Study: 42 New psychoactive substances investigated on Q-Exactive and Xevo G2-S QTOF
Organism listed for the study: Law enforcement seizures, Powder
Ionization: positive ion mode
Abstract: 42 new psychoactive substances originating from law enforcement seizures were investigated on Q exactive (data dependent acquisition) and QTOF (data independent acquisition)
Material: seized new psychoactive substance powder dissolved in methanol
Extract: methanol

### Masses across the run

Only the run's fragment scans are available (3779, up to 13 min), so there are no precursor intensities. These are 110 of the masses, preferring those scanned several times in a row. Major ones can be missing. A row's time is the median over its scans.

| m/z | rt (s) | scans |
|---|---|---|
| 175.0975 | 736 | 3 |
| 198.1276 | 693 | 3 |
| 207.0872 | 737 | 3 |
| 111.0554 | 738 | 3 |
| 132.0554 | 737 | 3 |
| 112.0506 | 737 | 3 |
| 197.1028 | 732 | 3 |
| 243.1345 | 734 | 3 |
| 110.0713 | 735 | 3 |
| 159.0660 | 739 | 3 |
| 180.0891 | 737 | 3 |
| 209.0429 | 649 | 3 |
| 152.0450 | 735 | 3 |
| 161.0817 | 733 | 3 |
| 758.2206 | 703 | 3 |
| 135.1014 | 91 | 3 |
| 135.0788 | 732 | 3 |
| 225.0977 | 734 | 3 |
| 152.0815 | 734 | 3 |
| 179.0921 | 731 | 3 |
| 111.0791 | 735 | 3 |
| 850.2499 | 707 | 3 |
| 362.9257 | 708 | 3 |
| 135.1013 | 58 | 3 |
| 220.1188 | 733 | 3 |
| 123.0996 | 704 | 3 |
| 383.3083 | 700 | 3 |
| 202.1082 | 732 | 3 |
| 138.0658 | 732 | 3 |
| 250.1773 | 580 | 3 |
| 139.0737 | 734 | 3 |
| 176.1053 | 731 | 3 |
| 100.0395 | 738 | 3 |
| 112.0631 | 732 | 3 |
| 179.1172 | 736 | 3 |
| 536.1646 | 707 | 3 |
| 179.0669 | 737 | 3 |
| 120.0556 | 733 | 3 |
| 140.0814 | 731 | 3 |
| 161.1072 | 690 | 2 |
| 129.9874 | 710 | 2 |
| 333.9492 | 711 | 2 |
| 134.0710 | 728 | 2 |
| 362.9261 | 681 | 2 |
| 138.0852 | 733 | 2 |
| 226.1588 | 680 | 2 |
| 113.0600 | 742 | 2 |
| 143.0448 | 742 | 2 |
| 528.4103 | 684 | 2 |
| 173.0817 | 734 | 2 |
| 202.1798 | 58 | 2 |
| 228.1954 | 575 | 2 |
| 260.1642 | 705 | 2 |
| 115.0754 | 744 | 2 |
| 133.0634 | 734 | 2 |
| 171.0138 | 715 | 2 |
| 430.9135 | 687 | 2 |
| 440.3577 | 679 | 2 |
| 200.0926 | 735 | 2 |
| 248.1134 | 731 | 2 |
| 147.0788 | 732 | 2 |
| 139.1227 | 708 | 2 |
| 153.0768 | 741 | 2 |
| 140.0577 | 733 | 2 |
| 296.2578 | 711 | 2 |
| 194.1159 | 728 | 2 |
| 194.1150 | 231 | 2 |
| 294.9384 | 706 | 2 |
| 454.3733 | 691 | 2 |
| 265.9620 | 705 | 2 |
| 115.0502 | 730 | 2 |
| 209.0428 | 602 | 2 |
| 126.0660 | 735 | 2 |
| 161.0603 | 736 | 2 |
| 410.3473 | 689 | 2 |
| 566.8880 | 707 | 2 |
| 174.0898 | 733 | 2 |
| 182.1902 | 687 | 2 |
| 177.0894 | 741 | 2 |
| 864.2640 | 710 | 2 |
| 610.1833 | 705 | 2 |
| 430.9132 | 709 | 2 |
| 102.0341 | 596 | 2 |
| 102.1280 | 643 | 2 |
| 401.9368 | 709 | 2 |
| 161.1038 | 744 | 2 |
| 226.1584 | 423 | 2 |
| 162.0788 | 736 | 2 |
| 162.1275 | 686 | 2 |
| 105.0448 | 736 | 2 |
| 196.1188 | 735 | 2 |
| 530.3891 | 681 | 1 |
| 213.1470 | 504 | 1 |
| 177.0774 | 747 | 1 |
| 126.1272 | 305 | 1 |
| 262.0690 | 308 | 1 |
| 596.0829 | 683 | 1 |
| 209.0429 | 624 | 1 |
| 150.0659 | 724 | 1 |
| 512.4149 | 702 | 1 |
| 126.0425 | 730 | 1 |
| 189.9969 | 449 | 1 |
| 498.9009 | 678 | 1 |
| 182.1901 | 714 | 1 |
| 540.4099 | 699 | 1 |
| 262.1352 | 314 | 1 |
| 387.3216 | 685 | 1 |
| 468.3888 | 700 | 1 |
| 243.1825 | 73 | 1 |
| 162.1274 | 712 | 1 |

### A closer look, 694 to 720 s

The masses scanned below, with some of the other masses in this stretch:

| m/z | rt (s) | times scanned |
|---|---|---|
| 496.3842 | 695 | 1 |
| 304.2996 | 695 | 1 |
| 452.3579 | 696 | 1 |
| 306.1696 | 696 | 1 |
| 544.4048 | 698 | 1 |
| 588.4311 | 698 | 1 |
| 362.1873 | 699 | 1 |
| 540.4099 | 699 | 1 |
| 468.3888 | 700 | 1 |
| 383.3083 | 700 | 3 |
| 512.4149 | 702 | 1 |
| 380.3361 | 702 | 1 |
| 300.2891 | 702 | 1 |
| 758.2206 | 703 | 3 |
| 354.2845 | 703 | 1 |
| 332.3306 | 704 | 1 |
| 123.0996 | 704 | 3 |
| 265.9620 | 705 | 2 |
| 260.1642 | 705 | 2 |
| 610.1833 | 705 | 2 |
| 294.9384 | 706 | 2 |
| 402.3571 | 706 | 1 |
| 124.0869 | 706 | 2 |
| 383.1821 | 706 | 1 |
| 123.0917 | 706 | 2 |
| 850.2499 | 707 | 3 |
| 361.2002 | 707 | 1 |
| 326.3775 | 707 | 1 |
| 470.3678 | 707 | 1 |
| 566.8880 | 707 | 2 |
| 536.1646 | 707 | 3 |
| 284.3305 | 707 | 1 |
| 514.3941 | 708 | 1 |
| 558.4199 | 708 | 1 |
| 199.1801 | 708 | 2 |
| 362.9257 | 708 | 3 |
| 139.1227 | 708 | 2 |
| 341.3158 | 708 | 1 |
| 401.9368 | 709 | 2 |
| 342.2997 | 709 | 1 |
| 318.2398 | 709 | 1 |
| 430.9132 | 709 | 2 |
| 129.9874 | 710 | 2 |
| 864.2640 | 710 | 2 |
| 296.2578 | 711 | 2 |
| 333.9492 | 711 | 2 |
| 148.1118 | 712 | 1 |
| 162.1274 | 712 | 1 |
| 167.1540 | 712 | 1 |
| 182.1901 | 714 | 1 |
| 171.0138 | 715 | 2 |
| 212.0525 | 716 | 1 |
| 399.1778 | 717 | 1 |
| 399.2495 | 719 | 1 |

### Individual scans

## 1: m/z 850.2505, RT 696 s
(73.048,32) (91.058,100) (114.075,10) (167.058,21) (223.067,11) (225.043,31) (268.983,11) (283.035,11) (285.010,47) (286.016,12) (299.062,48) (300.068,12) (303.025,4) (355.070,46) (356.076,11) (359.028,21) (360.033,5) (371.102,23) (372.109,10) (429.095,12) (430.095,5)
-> Likely siloxane background ion. (p = 0.95)

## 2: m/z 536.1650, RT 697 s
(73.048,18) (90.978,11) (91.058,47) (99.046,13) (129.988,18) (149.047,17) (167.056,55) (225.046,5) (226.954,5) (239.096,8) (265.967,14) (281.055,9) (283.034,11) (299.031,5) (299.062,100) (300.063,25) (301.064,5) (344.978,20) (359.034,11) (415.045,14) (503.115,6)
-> Likely siloxane background ion. (p = 0.95)

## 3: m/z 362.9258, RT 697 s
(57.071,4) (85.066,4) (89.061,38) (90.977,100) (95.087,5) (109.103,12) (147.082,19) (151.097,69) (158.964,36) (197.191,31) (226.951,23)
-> Likely salt cluster ion. A better scan would help confirm this. (p = 0.77)

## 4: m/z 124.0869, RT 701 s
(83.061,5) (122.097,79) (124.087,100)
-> Best ion formula, uncertain: C6H10N3+.

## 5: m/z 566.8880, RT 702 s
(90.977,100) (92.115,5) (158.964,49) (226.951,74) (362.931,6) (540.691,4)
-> Likely salt cluster ion. (p = 0.80)

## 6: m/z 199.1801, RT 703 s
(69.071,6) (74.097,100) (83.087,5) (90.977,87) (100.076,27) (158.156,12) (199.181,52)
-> Best ion formula, uncertain: C11H23N2O+. (p = 0.61).
Fragment ions:
  199.181 C11H23N2O+ (precursor)
  100.076 C5H10NO+ loss of C6H13N
  83.087 C6H11+ loss of C5H12N2O
  74.097 C4H12N+ loss of C7H11NO
  69.071 C5H9+ loss of C6H14N2O
Structure candidates for C11H22N2O [M+H]+, most likely first:
  0.49 3-cyclohexyl-1,1-diethylurea, CCN(CC)C(=O)NC1CCCCC1
  0.51 other

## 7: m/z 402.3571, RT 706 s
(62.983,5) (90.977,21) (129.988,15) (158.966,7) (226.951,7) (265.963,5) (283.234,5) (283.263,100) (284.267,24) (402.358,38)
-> Best ion formula, uncertain: C23H48NO4+. (p = 0.60).
Fragment ions:
  402.358 C23H48NO4+ (precursor)
  283.263 C18H35O2+ loss of C5H13NO2
Structure candidates, most likely first:
  0.37 2-hexadecanoyloxyethyl-bis(2-hydroxyethyl)-methylazanium, CCCCCCCCCCCCCCCC(=O)OCC[N+](C)(CCO)CCO as [M]+
  0.04 2-(2-prop-2-enoxyethoxy)ethyl hexadecanoate, C=CCOCCOCCOC(=O)CCCCCCCCCCCCCCC as [M+NH4]+
  0.59 other

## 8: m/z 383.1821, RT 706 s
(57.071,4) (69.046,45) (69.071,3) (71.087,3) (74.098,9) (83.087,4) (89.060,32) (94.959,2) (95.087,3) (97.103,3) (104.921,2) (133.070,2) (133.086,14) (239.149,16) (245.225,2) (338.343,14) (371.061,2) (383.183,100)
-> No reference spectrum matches. Tentative formulas, best first: C18H27N2O7+, score 0.15. Fragments with one fitting formula: 97.103 C7H13+, 95.087 C7H11+, 89.060 C4H9O2+, 83.087 C6H11+, 74.098 C4H12N+, 71.087 C5H11+, 69.071 C5H9+, 69.046 C3H5N2+, 57.071 C4H9+. Often a marker: 89.060 (polyethylene glycol unit); isomers are possible.

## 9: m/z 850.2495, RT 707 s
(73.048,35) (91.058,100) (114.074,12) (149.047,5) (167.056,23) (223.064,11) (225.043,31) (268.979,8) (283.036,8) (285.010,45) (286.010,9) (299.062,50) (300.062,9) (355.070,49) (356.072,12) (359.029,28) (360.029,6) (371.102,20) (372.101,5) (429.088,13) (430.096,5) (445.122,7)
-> Likely siloxane background ion. (p = 0.95)

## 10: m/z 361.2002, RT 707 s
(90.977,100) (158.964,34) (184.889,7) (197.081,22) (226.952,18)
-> Best ion formula, uncertain: C21H29O5+. This spectrum alone may not be enough to confirm it. Much of the strong signal is not assigned to this ion.

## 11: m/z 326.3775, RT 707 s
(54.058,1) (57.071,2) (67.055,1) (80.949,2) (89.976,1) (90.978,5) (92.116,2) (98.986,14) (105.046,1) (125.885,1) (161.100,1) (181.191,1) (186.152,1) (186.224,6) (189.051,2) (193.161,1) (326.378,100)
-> Best ion formula, uncertain: C22H48N+.

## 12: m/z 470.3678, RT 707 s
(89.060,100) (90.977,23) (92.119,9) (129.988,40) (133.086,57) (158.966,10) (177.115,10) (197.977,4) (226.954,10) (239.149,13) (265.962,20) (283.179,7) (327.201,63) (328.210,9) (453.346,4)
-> Likely formula C23H48O8 ([M+NH4]+, ion C23H52NO8+). (p = 0.99). Class: Organooxygen compounds.
Fragment ions:
  453.346 C23H49O8+ loss of NH3
  327.201 C14H31O8+ loss of C9H21N
  283.179 C12H27O7+ loss of C11H25NO
  239.149 C10H23O6+
  133.086 C6H13O3+
  89.060 C4H9O2+
Structure candidates for C23H48O8 [M+NH4]+, most likely first:
  0.08 CCCCCCCCCOCCOCCOCCOCCOCCOCCOCCO
  0.05 CCCCCCCC(C)OCCOCCOCCOCCOCCOCCOCCO (in silico)
  0.87 other

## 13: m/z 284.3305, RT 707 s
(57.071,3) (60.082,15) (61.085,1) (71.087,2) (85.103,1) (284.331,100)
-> Likely formula C19H42N ([M]+, ion C19H42N+). (p = 1.00). Class: Organonitrogen compounds.
Fragment ions:
  284.331 C19H42N+ (precursor)
  85.103 C6H13+ loss of C13H29N
  71.087 C5H11+
  60.082 C3H10N+
  57.071 C4H9+
Structure candidates for C19H42N [M]+, most likely first:
  0.18 cetrimonium, CCCCCCCCCCCCCCCC[N+](C)(C)C
  0.82 other

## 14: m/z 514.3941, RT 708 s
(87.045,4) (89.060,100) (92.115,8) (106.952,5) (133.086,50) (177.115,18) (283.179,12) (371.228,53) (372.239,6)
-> Tentatively CCCCCCCCCOCCOCCOCCOCCOCCOCCOCCOCCO (C25H52O9, [M+NH4]+). (p = 0.58). Class: Organooxygen compounds. A better scan would help confirm this.
Fragment ions:
  371.228 C16H35O9+ loss of C9H21N
  283.179 C12H27O7+
  177.115 C8H17O4+
  133.086 C6H13O3+
  89.060 C4H9O2+
  87.045 C4H7O2+
Structure candidates for C25H52O9 [M+NH4]+, most likely first:
  0.58 CCCCCCCCCOCCOCCOCCOCCOCCOCCOCCOCCO
  0.42 other

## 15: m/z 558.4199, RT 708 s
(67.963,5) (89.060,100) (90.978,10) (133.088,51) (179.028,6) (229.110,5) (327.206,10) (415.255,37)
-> Likely formula C27H56O10 ([M+NH4]+, ion C27H60NO10+). (p = 0.96). Class: Organooxygen compounds.
Fragment ions:
  415.255 C18H39O10+ loss of C9H21N
  133.088 C6H13O3+
  89.060 C4H9O2+
Structure candidates for C27H56O10 [M+NH4]+, most likely first:
  0.15 CCCCCCCCCOCCOCCOCCOCCOCCOCCOCCOCCOCCO
  0.06 CCCCCCCC(C)OCCOCCOCCOCCOCCOCCOCCOCCOCCO (in silico)
  0.79 other

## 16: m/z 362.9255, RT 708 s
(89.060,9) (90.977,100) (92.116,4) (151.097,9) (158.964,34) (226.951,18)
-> Likely salt cluster ion. (p = 0.94)

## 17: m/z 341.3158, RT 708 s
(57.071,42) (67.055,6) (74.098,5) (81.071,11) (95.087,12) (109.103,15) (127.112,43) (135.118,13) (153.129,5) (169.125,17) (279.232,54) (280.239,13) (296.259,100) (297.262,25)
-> Best ion formula, uncertain: C20H41N2O2+. (p = 0.69).
Fragment ions:
  296.259 C18H34NO2+ loss of C2H7N
  153.129 C10H17O+ loss of C10H24N2O
  135.118 C10H15+
  127.112 C8H15O+
  109.103 C8H13+
  95.087 C7H11+
  81.071 C6H9+
  74.098 C4H12N+
  67.055 C5H7+
  57.071 C4H9+

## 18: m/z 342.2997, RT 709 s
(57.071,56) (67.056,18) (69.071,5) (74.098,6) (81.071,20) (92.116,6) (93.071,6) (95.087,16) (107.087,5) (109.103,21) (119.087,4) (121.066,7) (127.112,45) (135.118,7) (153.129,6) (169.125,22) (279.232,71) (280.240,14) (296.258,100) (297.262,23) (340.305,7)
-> Ion formula C20H40NO3+; adduct and structure open. (p = 0.99).
Fragment ions:
  296.258 C18H34NO2+ loss of C2H6O
  279.232 C18H31O2+
  153.129 C10H17O+ loss of C10H23NO2
  135.118 C10H15+
  127.112 C8H15O+
  121.066 C8H9O+
  119.087 C9H11+
  109.103 C8H13+
  107.087 C8H11+
  95.087 C7H11+
  93.071 C7H9+
  81.071 C6H9+
  74.098 C4H12N+
  69.071 C5H9+
  67.056 C5H7+
  57.071 C4H9+

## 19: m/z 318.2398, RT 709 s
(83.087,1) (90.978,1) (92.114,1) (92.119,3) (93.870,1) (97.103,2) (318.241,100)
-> Best ion formula, uncertain: C18H33NNaO2+. Another ion of the same compound would help confirm this.

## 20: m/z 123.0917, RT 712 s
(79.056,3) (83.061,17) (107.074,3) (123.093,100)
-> Likely formula C7H10N2 ([M+H]+, ion C7H11N2+). (p = 0.95).
Fragment ions:
  123.093 C7H11N2+ (precursor)
  83.061 C4H7N2+ loss of C3H4
  79.056 C6H7+ loss of CH4N2

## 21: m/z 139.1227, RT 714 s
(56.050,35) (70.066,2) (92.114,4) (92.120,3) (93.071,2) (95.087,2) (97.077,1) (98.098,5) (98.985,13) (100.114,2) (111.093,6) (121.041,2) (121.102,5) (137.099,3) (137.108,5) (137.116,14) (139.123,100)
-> Ion formula C8H15N2+; adduct and structure open. (p = 0.97).
Fragment ions:
  139.123 C8H15N2+ (precursor)
  111.093 C6H11N2+ loss of C2H4
  100.114 C6H14N+ loss of C2HN
  98.098 C6H12N+ loss of C2H3N
  97.077 C5H9N2+ loss of C3H6
  95.087 C7H11+ loss of CH4N2
  93.071 C7H9+ loss of CH6N2
  70.066 C4H8N+ loss of C4H7N
  56.050 C3H6N+ loss of C5H9N
Structure candidates for C8H14N2 [M+H]+, most likely first:
  0.13 3-piperidin-1-ylpropanenitrile, N#CCCN1CCCCC1
  0.87 other

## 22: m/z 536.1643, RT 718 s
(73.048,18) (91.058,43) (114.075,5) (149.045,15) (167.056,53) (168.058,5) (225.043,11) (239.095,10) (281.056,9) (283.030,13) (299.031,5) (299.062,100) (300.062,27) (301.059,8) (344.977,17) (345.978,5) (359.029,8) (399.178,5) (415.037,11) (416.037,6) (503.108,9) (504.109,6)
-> Likely siloxane background ion. (p = 0.95)

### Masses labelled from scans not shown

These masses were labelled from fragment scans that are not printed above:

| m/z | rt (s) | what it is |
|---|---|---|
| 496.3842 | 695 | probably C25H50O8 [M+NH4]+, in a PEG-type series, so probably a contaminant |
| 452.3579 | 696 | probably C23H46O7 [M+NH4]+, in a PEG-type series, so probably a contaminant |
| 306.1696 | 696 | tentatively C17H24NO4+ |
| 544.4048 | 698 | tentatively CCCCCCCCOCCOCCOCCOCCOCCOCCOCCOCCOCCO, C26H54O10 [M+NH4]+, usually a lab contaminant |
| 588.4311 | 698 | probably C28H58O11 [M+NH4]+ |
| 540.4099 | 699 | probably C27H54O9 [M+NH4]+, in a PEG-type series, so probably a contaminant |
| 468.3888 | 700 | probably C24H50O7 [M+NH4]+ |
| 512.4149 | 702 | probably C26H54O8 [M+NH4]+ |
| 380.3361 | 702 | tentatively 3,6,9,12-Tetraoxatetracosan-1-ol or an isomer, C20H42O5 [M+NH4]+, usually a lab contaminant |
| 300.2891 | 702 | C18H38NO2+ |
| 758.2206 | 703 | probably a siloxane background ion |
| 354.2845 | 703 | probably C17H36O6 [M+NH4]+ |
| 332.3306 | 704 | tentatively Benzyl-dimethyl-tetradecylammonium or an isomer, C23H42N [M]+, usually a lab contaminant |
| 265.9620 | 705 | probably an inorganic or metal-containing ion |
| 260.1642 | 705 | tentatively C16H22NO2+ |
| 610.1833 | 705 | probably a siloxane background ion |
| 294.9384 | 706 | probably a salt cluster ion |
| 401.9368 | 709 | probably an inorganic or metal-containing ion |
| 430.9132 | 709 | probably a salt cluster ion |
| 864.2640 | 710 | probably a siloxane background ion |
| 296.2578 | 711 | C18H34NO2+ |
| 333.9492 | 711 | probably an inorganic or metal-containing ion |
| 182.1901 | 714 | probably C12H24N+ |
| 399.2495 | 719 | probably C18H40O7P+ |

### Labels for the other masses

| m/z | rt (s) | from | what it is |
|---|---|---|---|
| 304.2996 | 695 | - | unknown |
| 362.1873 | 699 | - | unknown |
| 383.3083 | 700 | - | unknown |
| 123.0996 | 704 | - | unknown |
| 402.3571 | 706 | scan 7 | tentatively C23H48NO4+ |
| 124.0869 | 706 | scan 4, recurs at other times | tentatively C6H10N3+ (perhaps background, or a peak's tail) |
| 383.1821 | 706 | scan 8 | unknown |
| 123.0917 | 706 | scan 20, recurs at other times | probably C7H10N2 [M+H]+ (perhaps background, or a peak's tail) |
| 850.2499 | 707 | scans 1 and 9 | probably a siloxane background ion |
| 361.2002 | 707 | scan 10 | tentatively C21H29O5+ (the spectrum may be mixed) |
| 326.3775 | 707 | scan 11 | tentatively C22H48N+ |
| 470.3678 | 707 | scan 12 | probably C23H48O8 [M+NH4]+, in a PEG-type series, so probably a contaminant |
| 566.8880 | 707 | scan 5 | probably a salt cluster ion |
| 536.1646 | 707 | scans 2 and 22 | probably a siloxane background ion |
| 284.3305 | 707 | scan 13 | probably C19H42N [M]+ |
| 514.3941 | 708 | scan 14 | tentatively CCCCCCCCCOCCOCCOCCOCCOCCOCCOCCOCCO, C25H52O9 [M+NH4]+, usually a lab contaminant |
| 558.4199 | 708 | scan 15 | probably C27H56O10 [M+NH4]+, in a PEG-type series, so probably a contaminant |
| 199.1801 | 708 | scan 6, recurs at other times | tentatively C11H23N2O+ (perhaps background, or a peak's tail) |
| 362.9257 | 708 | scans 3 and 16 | probably a salt cluster ion |
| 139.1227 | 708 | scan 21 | C8H15N2+ |
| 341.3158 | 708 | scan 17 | tentatively C20H41N2O2+ |
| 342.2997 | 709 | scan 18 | C20H40NO3+ |
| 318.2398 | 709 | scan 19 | tentatively C18H33NNaO2+ |
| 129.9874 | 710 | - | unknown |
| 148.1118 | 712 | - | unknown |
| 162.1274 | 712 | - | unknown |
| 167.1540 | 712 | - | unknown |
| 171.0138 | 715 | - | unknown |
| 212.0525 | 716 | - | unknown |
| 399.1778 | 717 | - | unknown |